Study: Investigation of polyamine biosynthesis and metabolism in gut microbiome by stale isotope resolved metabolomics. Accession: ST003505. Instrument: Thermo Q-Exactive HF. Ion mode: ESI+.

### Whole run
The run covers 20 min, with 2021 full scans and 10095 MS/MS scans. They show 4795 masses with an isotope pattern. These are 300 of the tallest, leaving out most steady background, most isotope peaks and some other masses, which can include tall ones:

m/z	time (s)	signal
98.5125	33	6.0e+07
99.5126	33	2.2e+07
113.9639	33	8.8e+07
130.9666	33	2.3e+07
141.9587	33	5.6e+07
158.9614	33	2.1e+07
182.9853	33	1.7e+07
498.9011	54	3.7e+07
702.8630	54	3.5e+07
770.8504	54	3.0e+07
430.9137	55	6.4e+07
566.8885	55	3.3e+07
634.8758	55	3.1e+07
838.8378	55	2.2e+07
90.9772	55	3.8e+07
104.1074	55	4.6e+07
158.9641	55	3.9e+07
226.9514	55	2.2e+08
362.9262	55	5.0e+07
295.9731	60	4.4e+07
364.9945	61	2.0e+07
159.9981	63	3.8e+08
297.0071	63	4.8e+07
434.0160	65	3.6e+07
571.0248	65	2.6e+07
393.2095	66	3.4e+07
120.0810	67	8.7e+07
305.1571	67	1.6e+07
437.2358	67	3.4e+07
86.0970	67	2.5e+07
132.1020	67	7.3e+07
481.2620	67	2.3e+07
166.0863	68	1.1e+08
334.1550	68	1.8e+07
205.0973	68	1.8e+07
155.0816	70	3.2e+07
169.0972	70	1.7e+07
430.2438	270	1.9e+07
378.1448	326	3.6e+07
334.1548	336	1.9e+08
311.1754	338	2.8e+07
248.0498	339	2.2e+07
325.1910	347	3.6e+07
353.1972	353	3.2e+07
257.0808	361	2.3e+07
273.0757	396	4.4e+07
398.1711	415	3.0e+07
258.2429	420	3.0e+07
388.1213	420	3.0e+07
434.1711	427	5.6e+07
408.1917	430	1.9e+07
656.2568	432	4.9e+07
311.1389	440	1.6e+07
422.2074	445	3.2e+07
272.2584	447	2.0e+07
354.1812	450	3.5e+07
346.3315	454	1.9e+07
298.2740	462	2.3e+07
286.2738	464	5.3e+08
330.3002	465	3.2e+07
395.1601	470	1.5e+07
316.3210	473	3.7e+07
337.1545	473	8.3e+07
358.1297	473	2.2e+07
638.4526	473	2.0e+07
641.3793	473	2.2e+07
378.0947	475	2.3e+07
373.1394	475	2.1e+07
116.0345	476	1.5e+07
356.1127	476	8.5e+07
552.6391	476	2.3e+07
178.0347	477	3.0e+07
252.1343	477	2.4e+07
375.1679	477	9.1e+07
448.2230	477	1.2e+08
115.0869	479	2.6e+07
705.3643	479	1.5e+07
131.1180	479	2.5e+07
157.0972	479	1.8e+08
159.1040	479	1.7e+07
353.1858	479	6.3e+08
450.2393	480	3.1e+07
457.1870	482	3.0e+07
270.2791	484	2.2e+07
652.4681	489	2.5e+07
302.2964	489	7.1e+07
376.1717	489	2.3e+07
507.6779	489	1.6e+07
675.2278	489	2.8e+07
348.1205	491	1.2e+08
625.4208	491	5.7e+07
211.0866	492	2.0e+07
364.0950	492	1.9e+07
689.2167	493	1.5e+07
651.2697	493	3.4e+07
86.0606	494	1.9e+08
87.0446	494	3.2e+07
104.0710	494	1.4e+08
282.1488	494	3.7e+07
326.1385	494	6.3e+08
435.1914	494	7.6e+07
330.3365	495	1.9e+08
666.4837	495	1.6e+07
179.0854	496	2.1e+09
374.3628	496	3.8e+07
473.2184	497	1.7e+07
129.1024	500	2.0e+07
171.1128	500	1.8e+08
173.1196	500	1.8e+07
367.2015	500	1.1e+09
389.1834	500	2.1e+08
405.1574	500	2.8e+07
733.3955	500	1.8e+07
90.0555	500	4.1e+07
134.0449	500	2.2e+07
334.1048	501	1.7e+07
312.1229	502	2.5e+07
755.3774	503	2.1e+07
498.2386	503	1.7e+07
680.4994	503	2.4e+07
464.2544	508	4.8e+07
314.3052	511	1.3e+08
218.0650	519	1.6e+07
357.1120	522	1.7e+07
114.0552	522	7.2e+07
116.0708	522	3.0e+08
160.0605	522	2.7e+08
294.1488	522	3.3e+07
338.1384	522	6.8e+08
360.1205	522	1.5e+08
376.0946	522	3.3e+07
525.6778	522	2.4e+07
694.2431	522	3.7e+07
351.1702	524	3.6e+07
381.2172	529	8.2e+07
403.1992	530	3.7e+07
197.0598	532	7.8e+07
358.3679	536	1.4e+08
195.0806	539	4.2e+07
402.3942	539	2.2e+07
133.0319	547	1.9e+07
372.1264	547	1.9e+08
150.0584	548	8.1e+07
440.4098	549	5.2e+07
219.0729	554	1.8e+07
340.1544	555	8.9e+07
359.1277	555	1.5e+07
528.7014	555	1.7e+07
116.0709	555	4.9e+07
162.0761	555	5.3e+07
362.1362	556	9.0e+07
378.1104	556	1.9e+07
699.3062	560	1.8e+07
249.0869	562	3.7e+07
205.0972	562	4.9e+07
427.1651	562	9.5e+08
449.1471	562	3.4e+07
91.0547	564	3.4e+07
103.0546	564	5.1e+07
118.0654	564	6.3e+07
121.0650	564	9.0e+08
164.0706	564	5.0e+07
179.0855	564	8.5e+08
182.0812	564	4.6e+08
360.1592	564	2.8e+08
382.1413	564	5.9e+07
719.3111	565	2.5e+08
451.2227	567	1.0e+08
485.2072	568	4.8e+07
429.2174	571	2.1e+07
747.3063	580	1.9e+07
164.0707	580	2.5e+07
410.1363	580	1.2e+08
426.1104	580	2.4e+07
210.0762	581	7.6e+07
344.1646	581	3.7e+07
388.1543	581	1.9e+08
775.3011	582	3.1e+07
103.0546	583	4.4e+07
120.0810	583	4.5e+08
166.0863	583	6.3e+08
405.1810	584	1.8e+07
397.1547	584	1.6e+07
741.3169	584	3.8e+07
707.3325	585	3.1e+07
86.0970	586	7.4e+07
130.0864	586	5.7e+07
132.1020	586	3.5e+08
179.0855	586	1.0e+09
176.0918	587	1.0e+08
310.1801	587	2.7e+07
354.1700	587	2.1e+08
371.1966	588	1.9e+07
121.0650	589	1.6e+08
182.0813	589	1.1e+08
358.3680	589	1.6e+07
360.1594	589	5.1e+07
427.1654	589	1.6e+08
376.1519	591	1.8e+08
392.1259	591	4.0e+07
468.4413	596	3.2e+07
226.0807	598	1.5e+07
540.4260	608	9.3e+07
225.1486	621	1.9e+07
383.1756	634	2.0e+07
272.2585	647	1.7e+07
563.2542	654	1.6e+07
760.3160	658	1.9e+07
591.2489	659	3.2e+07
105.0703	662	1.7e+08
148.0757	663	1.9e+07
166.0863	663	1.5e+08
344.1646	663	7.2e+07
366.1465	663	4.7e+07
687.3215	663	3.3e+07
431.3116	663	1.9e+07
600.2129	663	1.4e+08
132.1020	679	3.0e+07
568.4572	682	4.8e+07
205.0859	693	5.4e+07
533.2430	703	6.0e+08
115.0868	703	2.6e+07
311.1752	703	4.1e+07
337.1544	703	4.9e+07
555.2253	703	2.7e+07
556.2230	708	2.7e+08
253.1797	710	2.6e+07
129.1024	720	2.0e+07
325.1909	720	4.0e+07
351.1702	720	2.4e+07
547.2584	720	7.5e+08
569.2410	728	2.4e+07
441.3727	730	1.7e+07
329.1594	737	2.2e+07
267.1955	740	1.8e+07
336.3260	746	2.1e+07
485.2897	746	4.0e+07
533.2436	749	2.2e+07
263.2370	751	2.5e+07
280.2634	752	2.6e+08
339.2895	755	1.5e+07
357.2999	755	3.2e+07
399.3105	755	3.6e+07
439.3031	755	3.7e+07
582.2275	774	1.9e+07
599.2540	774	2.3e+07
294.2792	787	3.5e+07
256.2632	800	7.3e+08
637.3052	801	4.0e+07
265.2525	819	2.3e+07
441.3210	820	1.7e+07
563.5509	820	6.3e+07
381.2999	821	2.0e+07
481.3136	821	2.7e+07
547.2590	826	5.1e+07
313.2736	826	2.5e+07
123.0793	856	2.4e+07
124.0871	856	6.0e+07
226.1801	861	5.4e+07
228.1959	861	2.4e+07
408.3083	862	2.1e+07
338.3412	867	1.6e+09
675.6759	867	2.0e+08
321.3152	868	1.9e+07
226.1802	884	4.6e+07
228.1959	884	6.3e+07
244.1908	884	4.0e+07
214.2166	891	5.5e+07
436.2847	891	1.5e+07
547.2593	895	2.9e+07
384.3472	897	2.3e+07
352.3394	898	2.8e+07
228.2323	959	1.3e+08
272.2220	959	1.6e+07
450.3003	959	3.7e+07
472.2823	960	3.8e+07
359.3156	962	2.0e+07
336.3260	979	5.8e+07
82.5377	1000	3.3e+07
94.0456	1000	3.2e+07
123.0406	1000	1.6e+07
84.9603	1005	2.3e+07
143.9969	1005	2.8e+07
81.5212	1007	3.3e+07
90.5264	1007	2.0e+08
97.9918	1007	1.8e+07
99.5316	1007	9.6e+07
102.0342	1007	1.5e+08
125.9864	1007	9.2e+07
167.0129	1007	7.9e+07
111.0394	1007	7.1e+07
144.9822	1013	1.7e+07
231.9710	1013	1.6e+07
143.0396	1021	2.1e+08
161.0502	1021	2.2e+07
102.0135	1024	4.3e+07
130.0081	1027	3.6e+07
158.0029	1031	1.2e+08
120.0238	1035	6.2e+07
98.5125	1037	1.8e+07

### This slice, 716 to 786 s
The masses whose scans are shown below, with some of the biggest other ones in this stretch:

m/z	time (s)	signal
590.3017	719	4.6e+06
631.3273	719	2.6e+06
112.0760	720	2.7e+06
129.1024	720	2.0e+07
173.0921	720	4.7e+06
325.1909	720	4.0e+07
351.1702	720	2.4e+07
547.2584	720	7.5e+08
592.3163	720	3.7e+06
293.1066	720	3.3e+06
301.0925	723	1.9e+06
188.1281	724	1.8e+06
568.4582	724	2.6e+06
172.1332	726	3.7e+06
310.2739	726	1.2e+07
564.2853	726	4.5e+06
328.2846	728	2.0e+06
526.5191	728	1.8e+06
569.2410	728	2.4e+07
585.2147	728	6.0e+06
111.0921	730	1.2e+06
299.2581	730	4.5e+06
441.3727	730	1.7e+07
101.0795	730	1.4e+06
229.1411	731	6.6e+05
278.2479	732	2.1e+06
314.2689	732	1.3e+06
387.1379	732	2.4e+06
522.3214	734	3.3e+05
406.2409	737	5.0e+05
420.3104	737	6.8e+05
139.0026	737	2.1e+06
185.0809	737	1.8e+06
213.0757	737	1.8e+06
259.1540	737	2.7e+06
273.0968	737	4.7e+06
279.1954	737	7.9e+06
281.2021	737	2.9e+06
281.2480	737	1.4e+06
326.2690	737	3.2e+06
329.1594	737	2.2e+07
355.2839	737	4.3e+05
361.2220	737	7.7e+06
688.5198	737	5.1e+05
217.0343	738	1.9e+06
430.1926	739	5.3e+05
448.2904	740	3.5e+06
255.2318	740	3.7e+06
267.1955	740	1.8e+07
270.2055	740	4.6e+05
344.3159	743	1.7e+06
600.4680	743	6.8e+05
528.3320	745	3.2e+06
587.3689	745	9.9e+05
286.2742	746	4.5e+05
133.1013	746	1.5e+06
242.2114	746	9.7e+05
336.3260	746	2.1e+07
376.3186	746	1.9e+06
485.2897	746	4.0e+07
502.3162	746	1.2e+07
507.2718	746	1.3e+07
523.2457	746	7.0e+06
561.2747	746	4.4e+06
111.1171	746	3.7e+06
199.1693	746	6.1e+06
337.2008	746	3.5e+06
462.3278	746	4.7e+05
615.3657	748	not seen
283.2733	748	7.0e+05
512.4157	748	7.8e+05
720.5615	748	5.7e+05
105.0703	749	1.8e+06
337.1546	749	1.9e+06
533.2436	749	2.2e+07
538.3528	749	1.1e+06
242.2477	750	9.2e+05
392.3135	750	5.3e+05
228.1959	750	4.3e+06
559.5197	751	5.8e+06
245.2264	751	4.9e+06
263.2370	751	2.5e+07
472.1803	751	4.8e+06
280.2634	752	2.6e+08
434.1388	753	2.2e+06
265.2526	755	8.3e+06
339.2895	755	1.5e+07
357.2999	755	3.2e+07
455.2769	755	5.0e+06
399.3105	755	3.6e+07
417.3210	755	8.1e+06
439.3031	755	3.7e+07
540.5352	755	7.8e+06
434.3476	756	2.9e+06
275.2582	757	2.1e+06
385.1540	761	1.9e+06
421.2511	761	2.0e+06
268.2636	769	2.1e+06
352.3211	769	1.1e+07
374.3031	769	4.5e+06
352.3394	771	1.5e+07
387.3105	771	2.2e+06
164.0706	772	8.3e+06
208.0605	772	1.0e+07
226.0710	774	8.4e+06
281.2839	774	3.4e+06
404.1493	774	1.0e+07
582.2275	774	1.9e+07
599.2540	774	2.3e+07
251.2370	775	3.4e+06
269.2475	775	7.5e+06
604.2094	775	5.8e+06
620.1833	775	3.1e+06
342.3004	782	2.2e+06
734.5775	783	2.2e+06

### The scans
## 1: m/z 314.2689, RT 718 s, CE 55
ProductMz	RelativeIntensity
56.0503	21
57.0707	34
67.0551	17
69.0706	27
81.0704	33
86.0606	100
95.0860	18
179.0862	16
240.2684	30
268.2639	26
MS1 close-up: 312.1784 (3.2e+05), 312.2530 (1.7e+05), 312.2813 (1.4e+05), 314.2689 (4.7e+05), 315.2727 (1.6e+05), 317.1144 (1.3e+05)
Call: Ion formula C18H36NO3+; adduct and structure open. Estimated probability 0.99.
Annotated peaks:
  m/z 268.2639 C17H34NO+ loss of CH2O2
  m/z 95.0860 C7H11+
  m/z 86.0606 C4H8NO+
  m/z 81.0704 C6H9+
  m/z 69.0706 C5H9+
  m/z 67.0551 C5H7+
  m/z 57.0707 C4H9+
  m/z 56.0503 C3H6N+

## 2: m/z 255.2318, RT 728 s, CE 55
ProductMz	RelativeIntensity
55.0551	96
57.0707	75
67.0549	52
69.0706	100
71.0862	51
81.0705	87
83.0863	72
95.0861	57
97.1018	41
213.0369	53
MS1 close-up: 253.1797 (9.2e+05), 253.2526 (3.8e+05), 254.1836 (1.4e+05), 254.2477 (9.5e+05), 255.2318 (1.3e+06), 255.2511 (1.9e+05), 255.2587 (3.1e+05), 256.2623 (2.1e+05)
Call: Ion formula C16H31O2+; adduct and structure open. Estimated probability 1.00. Likely class: Fatty Acyls.
Annotated peaks:
  m/z 97.1018 C7H13+
  m/z 95.0861 C7H11+
  m/z 83.0863 C6H11+
  m/z 81.0705 C6H9+
  m/z 71.0862 C5H11+
  m/z 69.0706 C5H9+
  m/z 67.0549 C5H7+
  m/z 57.0707 C4H9+
  m/z 55.0551 C4H7+

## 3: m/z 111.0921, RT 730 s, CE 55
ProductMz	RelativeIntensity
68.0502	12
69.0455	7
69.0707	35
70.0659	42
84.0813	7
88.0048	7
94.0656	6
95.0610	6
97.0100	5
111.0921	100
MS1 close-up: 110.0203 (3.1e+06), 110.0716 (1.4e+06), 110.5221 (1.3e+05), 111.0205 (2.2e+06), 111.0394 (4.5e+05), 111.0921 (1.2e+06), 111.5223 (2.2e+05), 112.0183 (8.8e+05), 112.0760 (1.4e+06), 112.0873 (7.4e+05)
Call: Ion formula C6H11N2+; adduct and structure open. Estimated probability 0.96.
Annotated peaks:
  m/z 111.0921 precursor
  m/z 95.0610 C5H7N2+ loss of CH4
  m/z 94.0656 C6H8N+ loss of NH3
  m/z 84.0813 C5H10N+ loss of HCN
  m/z 70.0659 C4H8N+ loss of C2H3N
  m/z 69.0707 C5H9+ loss of CH2N2
  m/z 69.0455 C3H5N2+ loss of C3H6
  m/z 68.0502 C4H6N+ loss of C2H5N

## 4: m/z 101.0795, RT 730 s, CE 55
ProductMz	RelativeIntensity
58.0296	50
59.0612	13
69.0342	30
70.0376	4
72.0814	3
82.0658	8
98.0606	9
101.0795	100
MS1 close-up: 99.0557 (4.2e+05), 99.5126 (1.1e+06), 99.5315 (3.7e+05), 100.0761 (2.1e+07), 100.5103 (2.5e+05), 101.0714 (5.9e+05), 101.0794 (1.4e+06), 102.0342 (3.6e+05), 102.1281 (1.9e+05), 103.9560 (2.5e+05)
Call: No confident formula. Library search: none.

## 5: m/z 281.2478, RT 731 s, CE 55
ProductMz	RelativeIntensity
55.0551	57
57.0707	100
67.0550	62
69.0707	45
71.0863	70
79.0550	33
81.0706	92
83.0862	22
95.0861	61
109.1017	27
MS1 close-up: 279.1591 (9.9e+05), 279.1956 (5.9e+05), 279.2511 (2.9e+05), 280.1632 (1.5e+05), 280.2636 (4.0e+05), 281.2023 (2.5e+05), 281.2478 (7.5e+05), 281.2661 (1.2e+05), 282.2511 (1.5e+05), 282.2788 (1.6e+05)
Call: Ion formula C18H33O2+; adduct and structure open. Estimated probability 1.00. Likely class: Fatty Acyls.
Annotated peaks:
  m/z 109.1017 C8H13+
  m/z 95.0861 C7H11+
  m/z 83.0862 C6H11+
  m/z 81.0706 C6H9+
  m/z 79.0550 C6H7+
  m/z 71.0863 C5H11+
  m/z 69.0707 C5H9+
  m/z 67.0550 C5H7+
  m/z 57.0707 C4H9+
  m/z 55.0551 C4H7+

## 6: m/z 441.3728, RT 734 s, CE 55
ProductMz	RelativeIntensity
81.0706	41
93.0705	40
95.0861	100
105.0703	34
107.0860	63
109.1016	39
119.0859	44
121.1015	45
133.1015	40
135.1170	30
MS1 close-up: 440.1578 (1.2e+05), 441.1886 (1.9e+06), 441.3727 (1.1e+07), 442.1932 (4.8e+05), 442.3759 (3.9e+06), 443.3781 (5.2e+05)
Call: Ion formula C30H49O2+; adduct and structure open. Estimated probability 1.00. Likely class: Prenol lipids.
Annotated peaks:
  m/z 135.1170 C10H15+
  m/z 133.1015 C10H13+
  m/z 121.1015 C9H13+
  m/z 119.0859 C9H11+
  m/z 109.1016 C8H13+
  m/z 107.0860 C8H11+
  m/z 105.0703 C8H9+
  m/z 95.0861 C7H11+
  m/z 93.0705 C7H9+
  m/z 81.0706 C6H9+
Possible structures for C30H48O2 [M+H]+ (probability):
  allobetulone, CC1(C)CCC23CCC4(C)C(CCC5C6(C)CCC(=O)C(C)(C)C6CCC54C)C2C1OC3 (0.08)
  Betulinaldehyde, C=C(C)C1CCC2(C=O)CCC3(C)C(CCC4C5(C)CCC(O)C(C)(C)C5CCC43C)C12 (0.04)
  CC1(C)CCC23CCC4(C)C(CCC5C6(C)C(=O)CCC(C)(C)C6CCC54C)C2C1OC3 (0.04)
  C=C(C=O)C1CCC2(C)CCC3(C)C(CCC4C5(C)CCC(O)C(C)(C)C5CCC43C)C12 (0.03)
  not listed (0.81)

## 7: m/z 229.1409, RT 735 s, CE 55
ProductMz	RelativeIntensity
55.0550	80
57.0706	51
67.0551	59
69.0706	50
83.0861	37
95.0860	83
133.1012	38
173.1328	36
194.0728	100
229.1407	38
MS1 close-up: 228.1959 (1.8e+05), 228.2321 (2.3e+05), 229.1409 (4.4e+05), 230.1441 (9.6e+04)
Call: Ion formula probably C10H22NaO4+. The call may need more than this one scan. Estimated probability 0.52.
Annotated peaks:
  m/z 229.1407 precursor
  m/z 133.1012 C10H13+
  m/z 95.0860 C7H11+
  m/z 83.0861 C6H11+
  m/z 69.0706 C5H9+
  m/z 67.0551 C5H7+
  m/z 57.0706 C4H9+
  m/z 55.0550 C4H7+

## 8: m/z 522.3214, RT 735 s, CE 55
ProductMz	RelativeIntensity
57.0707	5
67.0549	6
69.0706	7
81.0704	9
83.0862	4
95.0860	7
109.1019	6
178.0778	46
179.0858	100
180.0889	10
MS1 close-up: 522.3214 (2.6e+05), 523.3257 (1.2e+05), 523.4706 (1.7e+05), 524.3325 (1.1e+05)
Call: Fragments with one fitting formula: 109.1019 C8H13+, 95.0860 C7H11+, 81.0704 C6H9+, 69.0706 C5H9+, 67.0549 C5H7+. No confident formula. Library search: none.

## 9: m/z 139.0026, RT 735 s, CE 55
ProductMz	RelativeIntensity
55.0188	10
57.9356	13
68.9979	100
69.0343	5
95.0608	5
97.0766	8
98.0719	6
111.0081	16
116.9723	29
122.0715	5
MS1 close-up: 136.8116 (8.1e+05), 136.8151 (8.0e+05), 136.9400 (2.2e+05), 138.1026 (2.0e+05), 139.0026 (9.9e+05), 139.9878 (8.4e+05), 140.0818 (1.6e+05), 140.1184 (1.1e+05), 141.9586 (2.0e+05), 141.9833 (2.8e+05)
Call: Ion formula C6H3O4+; adduct and structure open. Estimated probability 0.99.
Annotated peaks:
  m/z 111.0081 C5H3O3+ loss of CO
  m/z 68.9979 C3HO2+ loss of C3H2O2
  m/z 55.0188 C3H3O+ loss of C3O3

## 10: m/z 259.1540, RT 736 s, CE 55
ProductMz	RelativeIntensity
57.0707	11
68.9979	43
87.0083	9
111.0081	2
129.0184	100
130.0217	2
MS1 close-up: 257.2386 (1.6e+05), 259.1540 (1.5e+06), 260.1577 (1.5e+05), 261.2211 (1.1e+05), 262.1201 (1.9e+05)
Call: Ion C13H23O5+, likely [M+H]+ of C13H22O5; structure open. Estimated probability 0.97. Likely class: Keto acids and derivatives.
Annotated peaks:
  m/z 129.0184 C5H5O4+
  m/z 87.0083 C3H3O3+
  m/z 68.9979 C3HO2+
  m/z 57.0707 C4H9+
Possible structures for C13H22O5 [M+H]+ (probability):
  dibutyl 3-oxopentanedioate, CCCCOC(=O)CC(=O)CC(=O)OCCCC (0.09)
  dibutyl 2-acetylpropanedioate, CCCCOC(=O)C(C(C)=O)C(=O)OCCCC (0.05)
  ditert-butyl 3-oxopentanedioate, CC(C)(C)OC(=O)CC(=O)CC(=O)OC(C)(C)C (0.03)
  not listed (0.83)

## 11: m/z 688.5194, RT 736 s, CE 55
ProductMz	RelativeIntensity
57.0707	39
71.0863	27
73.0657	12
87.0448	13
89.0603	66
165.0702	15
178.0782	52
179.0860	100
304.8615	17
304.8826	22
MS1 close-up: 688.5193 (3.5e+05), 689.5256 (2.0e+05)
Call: Fragments with one fitting formula: 89.0603 C4H9O2+, 87.0448 C4H7O2+, 71.0863 C5H11+. Commonly read as 89.0603 (polyethylene glycol unit), though other structures fit. No confident formula. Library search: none.

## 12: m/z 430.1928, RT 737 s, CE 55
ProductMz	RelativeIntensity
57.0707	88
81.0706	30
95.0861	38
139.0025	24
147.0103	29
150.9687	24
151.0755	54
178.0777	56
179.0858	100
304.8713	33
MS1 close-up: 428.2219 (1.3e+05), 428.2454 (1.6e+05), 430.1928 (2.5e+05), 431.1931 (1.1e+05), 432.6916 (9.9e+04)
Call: Fragments with one fitting formula: 95.0861 C7H11+, 81.0706 C6H9+. No confident formula. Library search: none.

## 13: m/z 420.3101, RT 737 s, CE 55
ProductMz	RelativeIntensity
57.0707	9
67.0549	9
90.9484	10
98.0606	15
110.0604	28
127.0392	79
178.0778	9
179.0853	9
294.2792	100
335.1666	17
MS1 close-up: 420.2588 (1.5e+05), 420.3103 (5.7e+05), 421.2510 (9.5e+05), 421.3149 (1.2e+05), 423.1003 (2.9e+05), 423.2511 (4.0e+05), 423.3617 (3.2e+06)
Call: Fragments with one fitting formula: 127.0392 C6H7O3+, 110.0604 C6H8NO+, 98.0606 C5H8NO+, 67.0549 C5H7+. No confident formula. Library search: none.

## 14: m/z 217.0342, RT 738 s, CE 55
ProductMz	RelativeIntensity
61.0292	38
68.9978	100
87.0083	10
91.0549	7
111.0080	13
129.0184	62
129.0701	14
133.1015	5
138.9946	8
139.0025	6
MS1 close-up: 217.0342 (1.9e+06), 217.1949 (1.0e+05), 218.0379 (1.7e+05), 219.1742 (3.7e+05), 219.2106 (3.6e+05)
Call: Ion C8H9O7+, likely [M+H]+ of C8H8O7; structure open. Estimated probability 0.74.
Annotated peaks:
  m/z 129.0184 C5H5O4+ loss of C3H4O3
  m/z 111.0080 C5H3O3+
  m/z 87.0083 C3H3O3+
  m/z 68.9978 C3HO2+
  m/z 61.0292 C2H5O2+

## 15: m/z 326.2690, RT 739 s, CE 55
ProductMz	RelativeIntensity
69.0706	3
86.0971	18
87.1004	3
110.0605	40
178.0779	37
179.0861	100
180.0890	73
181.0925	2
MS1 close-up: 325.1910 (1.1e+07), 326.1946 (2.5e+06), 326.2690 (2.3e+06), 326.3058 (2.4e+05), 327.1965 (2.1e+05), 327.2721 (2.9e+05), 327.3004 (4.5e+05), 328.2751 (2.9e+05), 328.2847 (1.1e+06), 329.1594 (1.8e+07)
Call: Ion formula C19H36NO3+; adduct and structure open. Another ion of the same compound would help confirm this. The spectrum may be mixed.

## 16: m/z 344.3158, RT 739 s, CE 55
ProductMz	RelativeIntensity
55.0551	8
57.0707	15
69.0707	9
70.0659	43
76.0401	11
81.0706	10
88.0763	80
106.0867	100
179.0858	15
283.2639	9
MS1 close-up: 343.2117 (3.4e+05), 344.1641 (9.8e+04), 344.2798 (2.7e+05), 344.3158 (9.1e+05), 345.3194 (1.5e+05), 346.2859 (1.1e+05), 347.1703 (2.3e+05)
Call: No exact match. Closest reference: Palmitoylethanolamide, CCCCCCCCCCCCCCCC(=O)NCCO ([M+H]+ 300.2897), shifted by +44.0262 (+C2H4O). Ion C20H42NO3+, neutral C20H41NO3. The link is tentative.
Annotated peaks:
  m/z 283.2639 C18H35O2+ loss of C2H7NO
  m/z 106.0867 C4H12NO2+
  m/z 88.0763 C4H10NO+
  m/z 81.0706 C6H9+
  m/z 69.0707 C5H9+
  m/z 57.0707 C4H9+
  m/z 55.0551 C4H7+

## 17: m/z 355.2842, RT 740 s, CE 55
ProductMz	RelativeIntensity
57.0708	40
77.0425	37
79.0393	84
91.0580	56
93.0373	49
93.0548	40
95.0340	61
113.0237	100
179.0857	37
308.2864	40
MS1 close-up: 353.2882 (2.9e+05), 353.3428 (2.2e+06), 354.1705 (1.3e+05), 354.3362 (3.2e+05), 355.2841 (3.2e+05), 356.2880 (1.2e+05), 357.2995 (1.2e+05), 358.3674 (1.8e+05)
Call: Ion formula probably C21H39O4+. Estimated probability 0.63.
Annotated peaks:
  m/z 113.0237 C5H5O3+
  m/z 95.0340 C2H7O4+
  m/z 93.0548 C3H9O3+
  m/z 79.0393 C2H7O3+
  m/z 57.0708 C4H9+

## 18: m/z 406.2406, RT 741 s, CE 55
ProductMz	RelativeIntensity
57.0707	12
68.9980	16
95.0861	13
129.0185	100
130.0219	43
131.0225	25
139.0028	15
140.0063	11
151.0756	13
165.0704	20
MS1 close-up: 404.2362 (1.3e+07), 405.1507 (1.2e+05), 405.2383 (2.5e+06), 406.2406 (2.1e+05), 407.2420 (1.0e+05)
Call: Fragments with one fitting formula: 95.0861 C7H11+. No confident formula. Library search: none.

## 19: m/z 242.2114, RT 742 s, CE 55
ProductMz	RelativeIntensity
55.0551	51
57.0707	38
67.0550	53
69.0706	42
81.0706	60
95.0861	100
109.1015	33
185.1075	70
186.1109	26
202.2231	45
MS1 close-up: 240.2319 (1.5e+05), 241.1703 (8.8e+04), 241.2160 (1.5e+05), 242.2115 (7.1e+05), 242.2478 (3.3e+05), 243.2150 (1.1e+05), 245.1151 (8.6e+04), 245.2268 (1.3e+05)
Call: Ion formula C14H28NO2+; adduct and structure open. Estimated probability 0.99.
Annotated peaks:
  m/z 109.1015 C8H13+
  m/z 95.0861 C7H11+
  m/z 81.0706 C6H9+
  m/z 69.0706 C5H9+
  m/z 67.0550 C5H7+
  m/z 57.0707 C4H9+
  m/z 55.0551 C4H7+

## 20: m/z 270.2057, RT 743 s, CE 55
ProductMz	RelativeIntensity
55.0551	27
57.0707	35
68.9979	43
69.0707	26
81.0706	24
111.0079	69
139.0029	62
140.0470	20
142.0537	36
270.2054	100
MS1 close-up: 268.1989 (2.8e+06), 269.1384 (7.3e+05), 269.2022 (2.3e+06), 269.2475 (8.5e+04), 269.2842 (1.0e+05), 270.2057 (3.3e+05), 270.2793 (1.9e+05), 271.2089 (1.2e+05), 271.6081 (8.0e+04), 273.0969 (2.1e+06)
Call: Fragments with one fitting formula: 81.0706 C6H9+. No confident formula. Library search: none.

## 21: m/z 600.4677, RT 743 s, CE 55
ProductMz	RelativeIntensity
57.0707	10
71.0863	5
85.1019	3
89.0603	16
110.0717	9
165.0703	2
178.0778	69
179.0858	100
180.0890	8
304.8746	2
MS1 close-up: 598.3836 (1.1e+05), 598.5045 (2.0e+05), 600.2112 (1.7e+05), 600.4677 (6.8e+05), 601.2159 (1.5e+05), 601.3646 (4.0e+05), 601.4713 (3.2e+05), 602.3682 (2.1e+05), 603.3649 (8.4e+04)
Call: Ion formula probably C30H66NO10+. The call may need more than this one scan. Estimated probability 0.55.
Annotated peaks:
  m/z 179.0858 C14H11+
  m/z 178.0778 C14H10+•
  m/z 89.0603 C4H9O2+
  m/z 71.0863 C5H11+
  m/z 57.0707 C4H9+
Possible structures for C30H62O10 [M+NH4]+ (probability):
  Polidocanol, CCCCCCCCCCCCOCCOCCOCCOCCOCCOCCOCCOCCOCCO (0.46)
  not listed (0.54)

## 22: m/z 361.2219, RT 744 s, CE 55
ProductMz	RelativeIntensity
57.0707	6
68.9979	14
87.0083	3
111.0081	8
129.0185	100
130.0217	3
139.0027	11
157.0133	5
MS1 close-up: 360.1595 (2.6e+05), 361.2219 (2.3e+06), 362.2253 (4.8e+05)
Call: [M+H]+ of Tributyl citrate (C18H32O7); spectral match. CCCCOC(=O)CC(O)(CC(=O)OCCCC)C(=O)OCCCC. (Organic acids and derivatives > Carboxylic acids and derivatives).
Annotated peaks:
  m/z 157.0133 C6H5O5+
  m/z 129.0185 C5H5O4+
  m/z 111.0081 C5H3O3+
  m/z 87.0083 C3H3O3+
  m/z 68.9979 C3HO2+
  m/z 57.0707 C4H9+ (piece *CCCC)

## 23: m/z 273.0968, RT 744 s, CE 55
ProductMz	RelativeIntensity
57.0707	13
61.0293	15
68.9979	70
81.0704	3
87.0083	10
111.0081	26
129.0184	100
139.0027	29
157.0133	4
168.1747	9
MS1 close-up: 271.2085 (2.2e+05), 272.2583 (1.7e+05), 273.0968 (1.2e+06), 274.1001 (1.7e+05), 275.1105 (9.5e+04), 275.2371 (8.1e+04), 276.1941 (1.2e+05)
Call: Ion formula C12H17O7+; adduct and structure open. Estimated probability 0.99. Likely class: Carboxylic acids and derivatives.
Annotated peaks:
  m/z 157.0133 C6H5O5+
  m/z 129.0184 C5H5O4+
  m/z 111.0081 C5H3O3+
  m/z 87.0083 C3H3O3+
  m/z 68.9979 C3HO2+
  m/z 61.0293 C2H5O2+
  m/z 57.0707 C4H9+

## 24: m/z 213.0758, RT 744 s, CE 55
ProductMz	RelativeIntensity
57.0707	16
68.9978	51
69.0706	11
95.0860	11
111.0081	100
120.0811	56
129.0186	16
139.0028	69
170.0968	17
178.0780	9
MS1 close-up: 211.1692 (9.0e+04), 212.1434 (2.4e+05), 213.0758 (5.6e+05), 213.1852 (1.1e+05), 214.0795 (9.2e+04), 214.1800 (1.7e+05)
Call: Fragments with one fitting formula: 129.0186 C5H5O4+, 120.0811 C8H10N+, 111.0081 C5H3O3+, 95.0860 C7H11+, 69.0706 C5H9+. Commonly read as 120.0811 (phenylalanine immonium), though other structures fit. No confident formula. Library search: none.

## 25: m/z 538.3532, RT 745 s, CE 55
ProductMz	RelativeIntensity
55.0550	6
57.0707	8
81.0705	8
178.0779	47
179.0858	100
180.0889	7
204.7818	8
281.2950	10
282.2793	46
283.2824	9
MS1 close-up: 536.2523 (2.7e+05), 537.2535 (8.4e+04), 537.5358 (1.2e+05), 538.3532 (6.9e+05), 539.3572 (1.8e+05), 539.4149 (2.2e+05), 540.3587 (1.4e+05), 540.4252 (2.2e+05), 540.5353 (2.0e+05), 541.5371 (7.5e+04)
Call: Fragments with one fitting formula: 81.0705 C6H9+. No confident formula. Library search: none.

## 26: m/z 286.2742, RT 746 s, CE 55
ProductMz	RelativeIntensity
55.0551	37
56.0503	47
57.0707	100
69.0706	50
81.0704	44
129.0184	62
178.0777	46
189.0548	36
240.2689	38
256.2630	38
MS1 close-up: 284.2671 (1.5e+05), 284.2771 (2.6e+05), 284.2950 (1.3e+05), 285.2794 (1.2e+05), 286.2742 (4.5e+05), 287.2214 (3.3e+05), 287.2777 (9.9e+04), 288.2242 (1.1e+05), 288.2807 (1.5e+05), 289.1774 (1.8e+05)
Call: Ion formula probably C17H36NO2+. Estimated probability 0.87.
Annotated peaks:
  m/z 240.2689 C16H34N+ loss of CH2O2
  m/z 81.0704 C6H9+
  m/z 69.0706 C5H9+
  m/z 57.0707 C4H9+
  m/z 56.0503 C3H6N+
  m/z 55.0551 C4H7+

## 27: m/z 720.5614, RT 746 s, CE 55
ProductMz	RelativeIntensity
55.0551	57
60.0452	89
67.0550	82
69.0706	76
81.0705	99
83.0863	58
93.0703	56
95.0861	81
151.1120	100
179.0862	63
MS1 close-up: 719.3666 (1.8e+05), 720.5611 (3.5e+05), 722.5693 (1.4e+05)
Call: Fragments with one fitting formula: 151.1120 C10H15O+, 95.0861 C7H11+, 93.0703 C7H9+, 83.0863 C6H11+, 81.0705 C6H9+, 69.0706 C5H9+, 67.0550 C5H7+. No confident formula. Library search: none.

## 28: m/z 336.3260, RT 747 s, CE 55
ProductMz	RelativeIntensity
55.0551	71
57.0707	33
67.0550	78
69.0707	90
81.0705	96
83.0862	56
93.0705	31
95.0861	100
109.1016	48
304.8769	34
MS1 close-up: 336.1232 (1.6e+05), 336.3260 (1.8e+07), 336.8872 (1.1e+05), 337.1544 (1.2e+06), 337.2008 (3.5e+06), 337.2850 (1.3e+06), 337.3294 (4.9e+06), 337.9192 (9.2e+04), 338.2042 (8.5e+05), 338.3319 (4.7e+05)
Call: Ion formula C22H42NO+; adduct and structure open. Estimated probability 0.99.
Annotated peaks:
  m/z 109.1016 C8H13+
  m/z 95.0861 C7H11+
  m/z 93.0705 C7H9+
  m/z 83.0862 C6H11+
  m/z 81.0705 C6H9+
  m/z 69.0707 C5H9+
  m/z 67.0550 C5H7+
  m/z 57.0707 C4H9+
  m/z 55.0551 C4H7+

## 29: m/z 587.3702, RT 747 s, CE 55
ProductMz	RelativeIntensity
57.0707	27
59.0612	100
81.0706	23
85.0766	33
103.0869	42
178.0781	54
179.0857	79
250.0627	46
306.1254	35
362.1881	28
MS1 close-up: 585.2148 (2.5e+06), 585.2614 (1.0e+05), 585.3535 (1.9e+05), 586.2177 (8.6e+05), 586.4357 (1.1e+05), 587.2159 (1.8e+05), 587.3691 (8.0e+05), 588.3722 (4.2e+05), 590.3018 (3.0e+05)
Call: Fragments with one fitting formula: 103.0869 C4H11N2O+, 85.0766 C4H9N2+, 81.0706 C6H9+. No confident formula. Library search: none.

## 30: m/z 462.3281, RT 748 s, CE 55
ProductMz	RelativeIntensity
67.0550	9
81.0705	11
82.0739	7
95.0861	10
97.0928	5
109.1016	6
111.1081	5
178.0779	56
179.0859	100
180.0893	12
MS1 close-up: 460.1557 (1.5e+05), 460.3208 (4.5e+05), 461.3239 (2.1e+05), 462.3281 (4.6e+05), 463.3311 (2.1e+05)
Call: Fragments with one fitting formula: 109.1016 C8H13+, 95.0861 C7H11+, 81.0705 C6H9+, 67.0550 C5H7+. No confident formula. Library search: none.

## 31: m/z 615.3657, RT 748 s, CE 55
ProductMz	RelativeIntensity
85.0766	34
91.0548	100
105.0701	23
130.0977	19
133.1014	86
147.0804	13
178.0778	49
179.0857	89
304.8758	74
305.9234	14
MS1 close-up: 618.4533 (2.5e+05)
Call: Fragments with one fitting formula: 133.1014 C10H13+, 130.0977 C5H12N3O+, 105.0701 C8H9+, 91.0548 C7H7+, 85.0766 C4H9N2+. Commonly read as 91.0548 (benzyl or tropylium), though other structures fit. No confident formula. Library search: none.

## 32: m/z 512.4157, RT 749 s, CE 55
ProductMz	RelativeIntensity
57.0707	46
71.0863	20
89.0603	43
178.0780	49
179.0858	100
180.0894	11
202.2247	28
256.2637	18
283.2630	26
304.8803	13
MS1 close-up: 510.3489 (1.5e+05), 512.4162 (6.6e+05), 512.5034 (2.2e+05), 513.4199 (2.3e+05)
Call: Fragments with one fitting formula: 89.0603 C4H9O2+, 71.0863 C5H11+. Commonly read as 89.0603 (polyethylene glycol unit), though other structures fit. No confident formula. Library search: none.

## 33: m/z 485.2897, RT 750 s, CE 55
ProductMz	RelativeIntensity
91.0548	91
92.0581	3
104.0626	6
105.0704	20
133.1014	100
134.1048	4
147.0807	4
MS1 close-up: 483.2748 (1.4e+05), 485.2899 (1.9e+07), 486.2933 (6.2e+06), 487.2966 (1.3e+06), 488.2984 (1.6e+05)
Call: Level 3: C29H40O6 | [M+H]+ | CCCc1ccc(C2OC(C(O)CO)C3OC(c4ccc(CCC)cc4)OC(CCC)C3O2)cc1 or isomer.
Annotated peaks:
  m/z 147.0807 C10H11O+
  m/z 133.1014 C10H13+
  m/z 105.0704 C8H9+
  m/z 91.0548 C7H7+

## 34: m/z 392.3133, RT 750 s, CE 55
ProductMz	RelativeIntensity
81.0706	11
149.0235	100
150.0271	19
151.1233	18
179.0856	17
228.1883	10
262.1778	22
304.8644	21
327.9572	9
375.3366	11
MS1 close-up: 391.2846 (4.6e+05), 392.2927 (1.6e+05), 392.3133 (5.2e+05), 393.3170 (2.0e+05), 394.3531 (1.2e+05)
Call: Ion formula probably C22H43NNaO3+. Another ion of the same compound would help confirm this.

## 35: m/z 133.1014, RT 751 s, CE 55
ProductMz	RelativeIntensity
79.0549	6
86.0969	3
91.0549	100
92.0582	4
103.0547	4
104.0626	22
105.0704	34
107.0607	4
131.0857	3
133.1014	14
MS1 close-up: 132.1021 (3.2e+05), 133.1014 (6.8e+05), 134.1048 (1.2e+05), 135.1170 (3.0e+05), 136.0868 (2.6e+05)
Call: Comes out with scan 33, whose fragments include this mass, so it may be a piece broken off in the ion source. From this scan alone: Ion formula C10H13+; adduct and structure open. Estimated probability 0.99.
Annotated peaks:
  m/z 133.1014 precursor
  m/z 105.0704 C8H9+ loss of C2H4
  m/z 104.0626 C8H8+•
  m/z 91.0549 C7H7+ loss of C3H6
  m/z 79.0549 C6H7+ loss of C4H6

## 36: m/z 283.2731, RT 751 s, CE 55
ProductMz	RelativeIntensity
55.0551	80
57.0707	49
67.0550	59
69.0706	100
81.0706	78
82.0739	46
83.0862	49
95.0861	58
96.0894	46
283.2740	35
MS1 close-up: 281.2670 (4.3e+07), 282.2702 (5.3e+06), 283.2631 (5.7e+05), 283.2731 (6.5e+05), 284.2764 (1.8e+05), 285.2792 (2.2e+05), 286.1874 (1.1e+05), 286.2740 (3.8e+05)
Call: Fragments with one fitting formula: 95.0861 C7H11+, 83.0862 C6H11+, 81.0706 C6H9+, 69.0706 C5H9+, 67.0550 C5H7+. No confident formula. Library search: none.

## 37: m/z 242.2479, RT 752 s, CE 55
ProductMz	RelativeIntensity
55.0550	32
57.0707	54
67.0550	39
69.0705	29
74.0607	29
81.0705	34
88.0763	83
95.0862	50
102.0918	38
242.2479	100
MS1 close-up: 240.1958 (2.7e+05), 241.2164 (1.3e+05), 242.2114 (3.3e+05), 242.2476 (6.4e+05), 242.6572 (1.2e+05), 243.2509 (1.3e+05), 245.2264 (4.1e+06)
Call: [M+H]+ of C15H31NO; a weak lead is Pentadecanamide, CCCCCCCCCCCCCCC(N)=O or something close to it. Estimated probability 0.52. Likely class: Fatty Acyls.
Annotated peaks:
  m/z 242.2479 precursor
  m/z 102.0918 C5H12NO+
  m/z 95.0862 C7H11+
  m/z 88.0763 C4H10NO+
  m/z 81.0705 C6H9+
  m/z 74.0607 C3H8NO+
  m/z 69.0705 C5H9+
  m/z 67.0550 C5H7+
  m/z 57.0707 C4H9+
  m/z 55.0550 C4H7+
Possible structures for C15H31NO [M+H]+ (probability):
  Pentadecanamide, CCCCCCCCCCCCCCC(N)=O (0.27)
  not listed (0.73)

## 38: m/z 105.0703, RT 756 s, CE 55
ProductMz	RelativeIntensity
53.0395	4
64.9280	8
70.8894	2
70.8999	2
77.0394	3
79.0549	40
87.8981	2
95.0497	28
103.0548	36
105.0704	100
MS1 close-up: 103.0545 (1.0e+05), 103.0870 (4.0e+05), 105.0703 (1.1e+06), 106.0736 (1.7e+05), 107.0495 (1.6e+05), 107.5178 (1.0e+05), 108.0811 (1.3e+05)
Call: Ion formula C8H9+; adduct and structure open.

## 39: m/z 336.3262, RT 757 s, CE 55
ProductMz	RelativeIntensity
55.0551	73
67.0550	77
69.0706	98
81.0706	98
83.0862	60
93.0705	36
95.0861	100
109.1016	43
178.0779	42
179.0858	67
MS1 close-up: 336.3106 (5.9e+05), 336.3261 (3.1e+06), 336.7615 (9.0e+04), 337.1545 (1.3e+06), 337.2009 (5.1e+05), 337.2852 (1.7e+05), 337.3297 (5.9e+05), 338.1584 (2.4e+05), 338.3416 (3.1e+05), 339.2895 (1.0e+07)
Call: Tentatively the lipid FA 22:2 amide (C22H41NO, [M+H]+). Estimated probability 0.88.
Annotated peaks:
  m/z 109.1016 C8H13+
  m/z 95.0861 C7H11+
  m/z 93.0705 C7H9+
  m/z 83.0862 C6H11+
  m/z 81.0706 C6H9+
  m/z 69.0706 C5H9+
  m/z 67.0550 C5H7+
  m/z 55.0551 C4H7+

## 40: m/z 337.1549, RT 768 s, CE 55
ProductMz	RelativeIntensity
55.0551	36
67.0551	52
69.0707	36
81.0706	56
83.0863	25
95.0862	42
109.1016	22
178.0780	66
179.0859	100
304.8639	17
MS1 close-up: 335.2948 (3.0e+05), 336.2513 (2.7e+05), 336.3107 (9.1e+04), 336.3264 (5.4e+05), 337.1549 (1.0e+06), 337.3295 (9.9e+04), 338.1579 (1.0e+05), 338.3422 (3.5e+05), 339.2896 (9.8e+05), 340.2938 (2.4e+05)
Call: Ion formula probably C20H21N2O3+. The call may need more than this one scan. Estimated probability 0.71.
Annotated peaks:
  m/z 179.0859 C14H11+
  m/z 178.0780 C14H10+•
  m/z 109.1016 C8H13+
  m/z 95.0862 C7H11+
  m/z 83.0863 C6H11+
  m/z 81.0706 C6H9+
  m/z 69.0707 C5H9+
  m/z 67.0551 C5H7+
  m/z 55.0551 C4H7+
Possible structures for C20H20N2O3 [M+H]+ (probability):
  COc1cc(C=CC(=O)NCCc2c[nH]c3ccccc23)ccc1O (0.35)
  not listed (0.65)

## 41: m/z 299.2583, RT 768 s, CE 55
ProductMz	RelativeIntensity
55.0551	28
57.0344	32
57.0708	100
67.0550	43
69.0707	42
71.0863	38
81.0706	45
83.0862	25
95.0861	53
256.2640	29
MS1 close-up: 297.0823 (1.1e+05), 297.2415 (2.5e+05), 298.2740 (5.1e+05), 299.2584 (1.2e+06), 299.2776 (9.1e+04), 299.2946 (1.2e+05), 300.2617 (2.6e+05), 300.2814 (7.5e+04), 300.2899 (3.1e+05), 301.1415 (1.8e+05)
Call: Tentatively the lipid MG 15:0 (C18H36O4, [M+H-H2O]+). Estimated probability 0.50.
Annotated peaks:
  m/z 95.0861 C7H11+
  m/z 83.0862 C6H11+
  m/z 81.0706 C6H9+
  m/z 71.0863 C5H11+
  m/z 69.0707 C5H9+
  m/z 67.0550 C5H7+
  m/z 57.0708 C4H9+
  m/z 57.0344 C3H5O+
  m/z 55.0551 C4H7+

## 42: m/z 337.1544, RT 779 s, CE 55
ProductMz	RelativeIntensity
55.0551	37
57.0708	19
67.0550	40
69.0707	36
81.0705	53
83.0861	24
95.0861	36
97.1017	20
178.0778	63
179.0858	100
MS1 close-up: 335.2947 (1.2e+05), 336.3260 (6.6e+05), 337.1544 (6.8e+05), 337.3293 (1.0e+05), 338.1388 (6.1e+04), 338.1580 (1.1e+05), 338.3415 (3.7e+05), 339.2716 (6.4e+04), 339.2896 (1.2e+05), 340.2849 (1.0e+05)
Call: Fragments with one fitting formula: 97.1017 C7H13+, 95.0861 C7H11+, 83.0861 C6H11+, 81.0705 C6H9+, 69.0707 C5H9+. Tentative formulas, best first: C12H25N4O5S+, score 0.10. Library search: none.

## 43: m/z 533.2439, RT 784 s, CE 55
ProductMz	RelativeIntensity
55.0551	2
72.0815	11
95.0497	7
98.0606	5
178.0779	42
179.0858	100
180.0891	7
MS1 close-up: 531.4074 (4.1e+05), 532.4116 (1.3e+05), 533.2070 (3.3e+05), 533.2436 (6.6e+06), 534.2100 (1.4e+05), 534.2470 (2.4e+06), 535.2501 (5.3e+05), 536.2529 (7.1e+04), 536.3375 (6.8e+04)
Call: Ion formula C34H33N2O4+; adduct and structure open. Estimated probability 0.93.
Annotated peaks:
  m/z 179.0858 C14H11+
  m/z 178.0779 C14H10+•
  m/z 98.0606 C5H8NO+
  m/z 95.0497 C6H7O+
  m/z 72.0815 C4H10N+

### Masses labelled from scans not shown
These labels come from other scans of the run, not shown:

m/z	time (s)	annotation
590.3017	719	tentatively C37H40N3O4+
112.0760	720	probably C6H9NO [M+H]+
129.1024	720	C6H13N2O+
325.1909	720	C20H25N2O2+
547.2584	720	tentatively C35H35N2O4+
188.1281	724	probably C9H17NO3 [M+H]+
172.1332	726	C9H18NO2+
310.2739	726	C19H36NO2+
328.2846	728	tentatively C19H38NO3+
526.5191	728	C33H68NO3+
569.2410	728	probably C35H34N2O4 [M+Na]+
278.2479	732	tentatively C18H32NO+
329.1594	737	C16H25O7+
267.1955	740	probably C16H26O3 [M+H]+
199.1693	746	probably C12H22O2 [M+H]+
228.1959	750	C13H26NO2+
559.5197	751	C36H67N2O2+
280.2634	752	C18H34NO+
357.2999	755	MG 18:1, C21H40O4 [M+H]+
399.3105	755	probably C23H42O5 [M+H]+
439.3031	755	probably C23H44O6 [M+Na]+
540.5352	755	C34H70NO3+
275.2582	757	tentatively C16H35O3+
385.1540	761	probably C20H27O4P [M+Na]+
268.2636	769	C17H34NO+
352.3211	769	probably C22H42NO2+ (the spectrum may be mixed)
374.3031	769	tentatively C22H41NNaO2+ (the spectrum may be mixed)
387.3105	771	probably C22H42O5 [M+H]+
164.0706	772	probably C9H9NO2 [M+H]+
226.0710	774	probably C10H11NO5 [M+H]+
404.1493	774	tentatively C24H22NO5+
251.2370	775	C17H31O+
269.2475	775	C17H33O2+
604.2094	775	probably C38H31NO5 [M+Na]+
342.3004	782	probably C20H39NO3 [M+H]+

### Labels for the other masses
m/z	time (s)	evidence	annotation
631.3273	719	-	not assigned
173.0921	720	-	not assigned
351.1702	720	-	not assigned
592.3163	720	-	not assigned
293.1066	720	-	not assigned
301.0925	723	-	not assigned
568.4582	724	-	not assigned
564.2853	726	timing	probably [M+NH4]+ of the molecule that gives 569.2410 (C35H34N2O4)
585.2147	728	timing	probably [M+K]+ of the molecule that gives 569.2410 (C35H34N2O4)
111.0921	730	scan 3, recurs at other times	C6H11N2+ (perhaps background, or a peak's tail)
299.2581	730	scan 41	tentatively MG 15:0, C18H36O4 [M+H-H2O]+
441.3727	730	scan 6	C30H49O2+
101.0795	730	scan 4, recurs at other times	not assigned (perhaps background, or a peak's tail)
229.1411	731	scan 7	tentatively C10H22NaO4+
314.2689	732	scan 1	C18H36NO3+
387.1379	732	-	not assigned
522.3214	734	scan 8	not assigned
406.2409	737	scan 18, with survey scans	probably an isotope peak of 403.2325
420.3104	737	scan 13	not assigned
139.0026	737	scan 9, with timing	C6H3O4+, probably an in-source fragment of the molecule that gives 361.2220 (putatively Tributyl citrate), usually a lab contaminant
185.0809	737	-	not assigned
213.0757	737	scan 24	not assigned
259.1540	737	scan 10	probably C13H22O5 [M+H]+
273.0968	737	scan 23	C12H17O7+
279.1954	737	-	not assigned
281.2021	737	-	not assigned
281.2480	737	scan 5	C18H33O2+
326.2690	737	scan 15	probably C19H36NO3+ (the spectrum may be mixed)
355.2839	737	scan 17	tentatively C21H39O4+
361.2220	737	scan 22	putatively Tributyl citrate, C18H32O7 [M+H]+, usually a lab contaminant
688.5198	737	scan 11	not assigned
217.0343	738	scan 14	probably C8H8O7 [M+H]+
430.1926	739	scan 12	not assigned
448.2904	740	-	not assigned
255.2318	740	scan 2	C16H31O2+
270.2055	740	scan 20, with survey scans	probably an isotope peak of 269.2021
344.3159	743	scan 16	probably C20H41NO3 [M+H]+
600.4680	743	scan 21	tentatively C30H66NO10+
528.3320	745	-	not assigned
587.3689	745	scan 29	not assigned
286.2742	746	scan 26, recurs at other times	tentatively C17H36NO2+ (perhaps background, or a peak's tail)
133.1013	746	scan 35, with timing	C10H13+, probably an in-source fragment of the molecule that gives 485.2897 (C29H40O6)
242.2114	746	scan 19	C14H28NO2+
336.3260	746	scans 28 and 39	tentatively FA 22:2 amide, C22H41NO [M+H]+, usually a lab contaminant
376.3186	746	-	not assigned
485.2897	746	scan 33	tentatively CCCc1ccc(C2OC(C(O)CO)C3OC(c4ccc(CCC)cc4)OC(CCC)C3O2)cc1 or an isomer, C29H40O6 [M+H]+
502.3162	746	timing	probably [M+NH4]+ of the molecule that gives 485.2897 (C29H40O6)
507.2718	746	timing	probably [M+Na]+ of the molecule that gives 485.2897 (C29H40O6)
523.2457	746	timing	probably [M+K]+ of the molecule that gives 485.2897 (C29H40O6)
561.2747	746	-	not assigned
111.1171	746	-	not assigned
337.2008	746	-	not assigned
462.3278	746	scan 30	not assigned
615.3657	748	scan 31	not assigned
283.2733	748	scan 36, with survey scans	probably an isotope peak of 280.2634
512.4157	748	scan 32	not assigned
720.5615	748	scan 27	not assigned
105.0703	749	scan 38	probably C8H9+
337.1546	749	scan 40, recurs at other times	tentatively C20H21N2O3+ (perhaps background, or a peak's tail)
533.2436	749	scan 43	C34H33N2O4+
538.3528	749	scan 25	not assigned
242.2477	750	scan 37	tentatively Pentadecanamide or an isomer, C15H31NO [M+H]+
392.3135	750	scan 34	tentatively C22H43NNaO3+
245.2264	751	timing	probably [M+H-H2O]+ of the molecule that gives 280.2634 (C18H30O)
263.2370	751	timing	probably [M+H]+ of the molecule that gives 280.2634 (C18H30O)
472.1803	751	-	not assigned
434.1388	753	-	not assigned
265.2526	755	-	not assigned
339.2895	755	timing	probably [M+H-H2O]+ of the molecule that gives 357.2999 (MG 18:1)
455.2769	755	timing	probably [M+K]+ of the molecule that gives 439.3031 (C23H44O6)
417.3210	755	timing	probably [M+H]+ of the molecule that gives 439.3031 (C23H44O6)
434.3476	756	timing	probably [M+NH4]+ of the molecule that gives 439.3031 (C23H44O6)
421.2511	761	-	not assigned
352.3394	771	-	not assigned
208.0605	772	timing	probably [M+H-H2O]+ of the molecule that gives 226.0710 (C10H11NO5)
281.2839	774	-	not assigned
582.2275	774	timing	probably [M+H]+ of the molecule that gives 604.2094 (C38H31NO5)
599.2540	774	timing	probably [M+NH4]+ of the molecule that gives 604.2094 (C38H31NO5)
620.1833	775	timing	probably [M+K]+ of the molecule that gives 604.2094 (C38H31NO5)
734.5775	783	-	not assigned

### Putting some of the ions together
- At 728 s, 3 masses probably come from one molecule, C35H34N2O4: 569.2410 [M+Na]+, 564.2853 [M+NH4]+ and 585.2147 [M+K]+.
- At 737 s, 2 masses probably come from one molecule, putatively Tributyl citrate (C18H32O7), usually a lab contaminant: 361.2220 [M+H]+ and 139.0026 fragment.
- At 746 s, 5 masses probably come from one molecule, tentatively CCCc1ccc(C2OC(C(O)CO)C3OC(c4ccc(CCC)cc4)OC(CCC)C3O2)cc1 or an isomer (C29H40O6): 485.2897 [M+H]+, 507.2718 [M+Na]+, 502.3162 [M+NH4]+, 523.2457 [M+K]+ and 133.1013 fragment.
- At 752 s, 3 masses probably come from one molecule, C18H30O: 280.2634 [M+NH4]+, 263.2370 [M+H]+ and 245.2264 [M+H-H2O]+.
- At 755 s, 2 masses probably come from one molecule, MG 18:1 (C21H40O4): 357.2999 [M+H]+ and 339.2895 [M+H-H2O]+.
- At 755 s, 4 masses probably come from one molecule, C23H44O6: 439.3031 [M+Na]+, 417.3210 [M+H]+, 434.3476 [M+NH4]+ and 455.2769 [M+K]+.
- At 774 s, 2 masses probably come from one molecule, C10H11NO5: 226.0710 [M+H]+ and 208.0605 [M+H-H2O]+.
- At 775 s, 4 masses probably come from one molecule, C38H31NO5: 604.2094 [M+Na]+, 582.2275 [M+H]+, 599.2540 [M+NH4]+ and 620.1833 [M+K]+.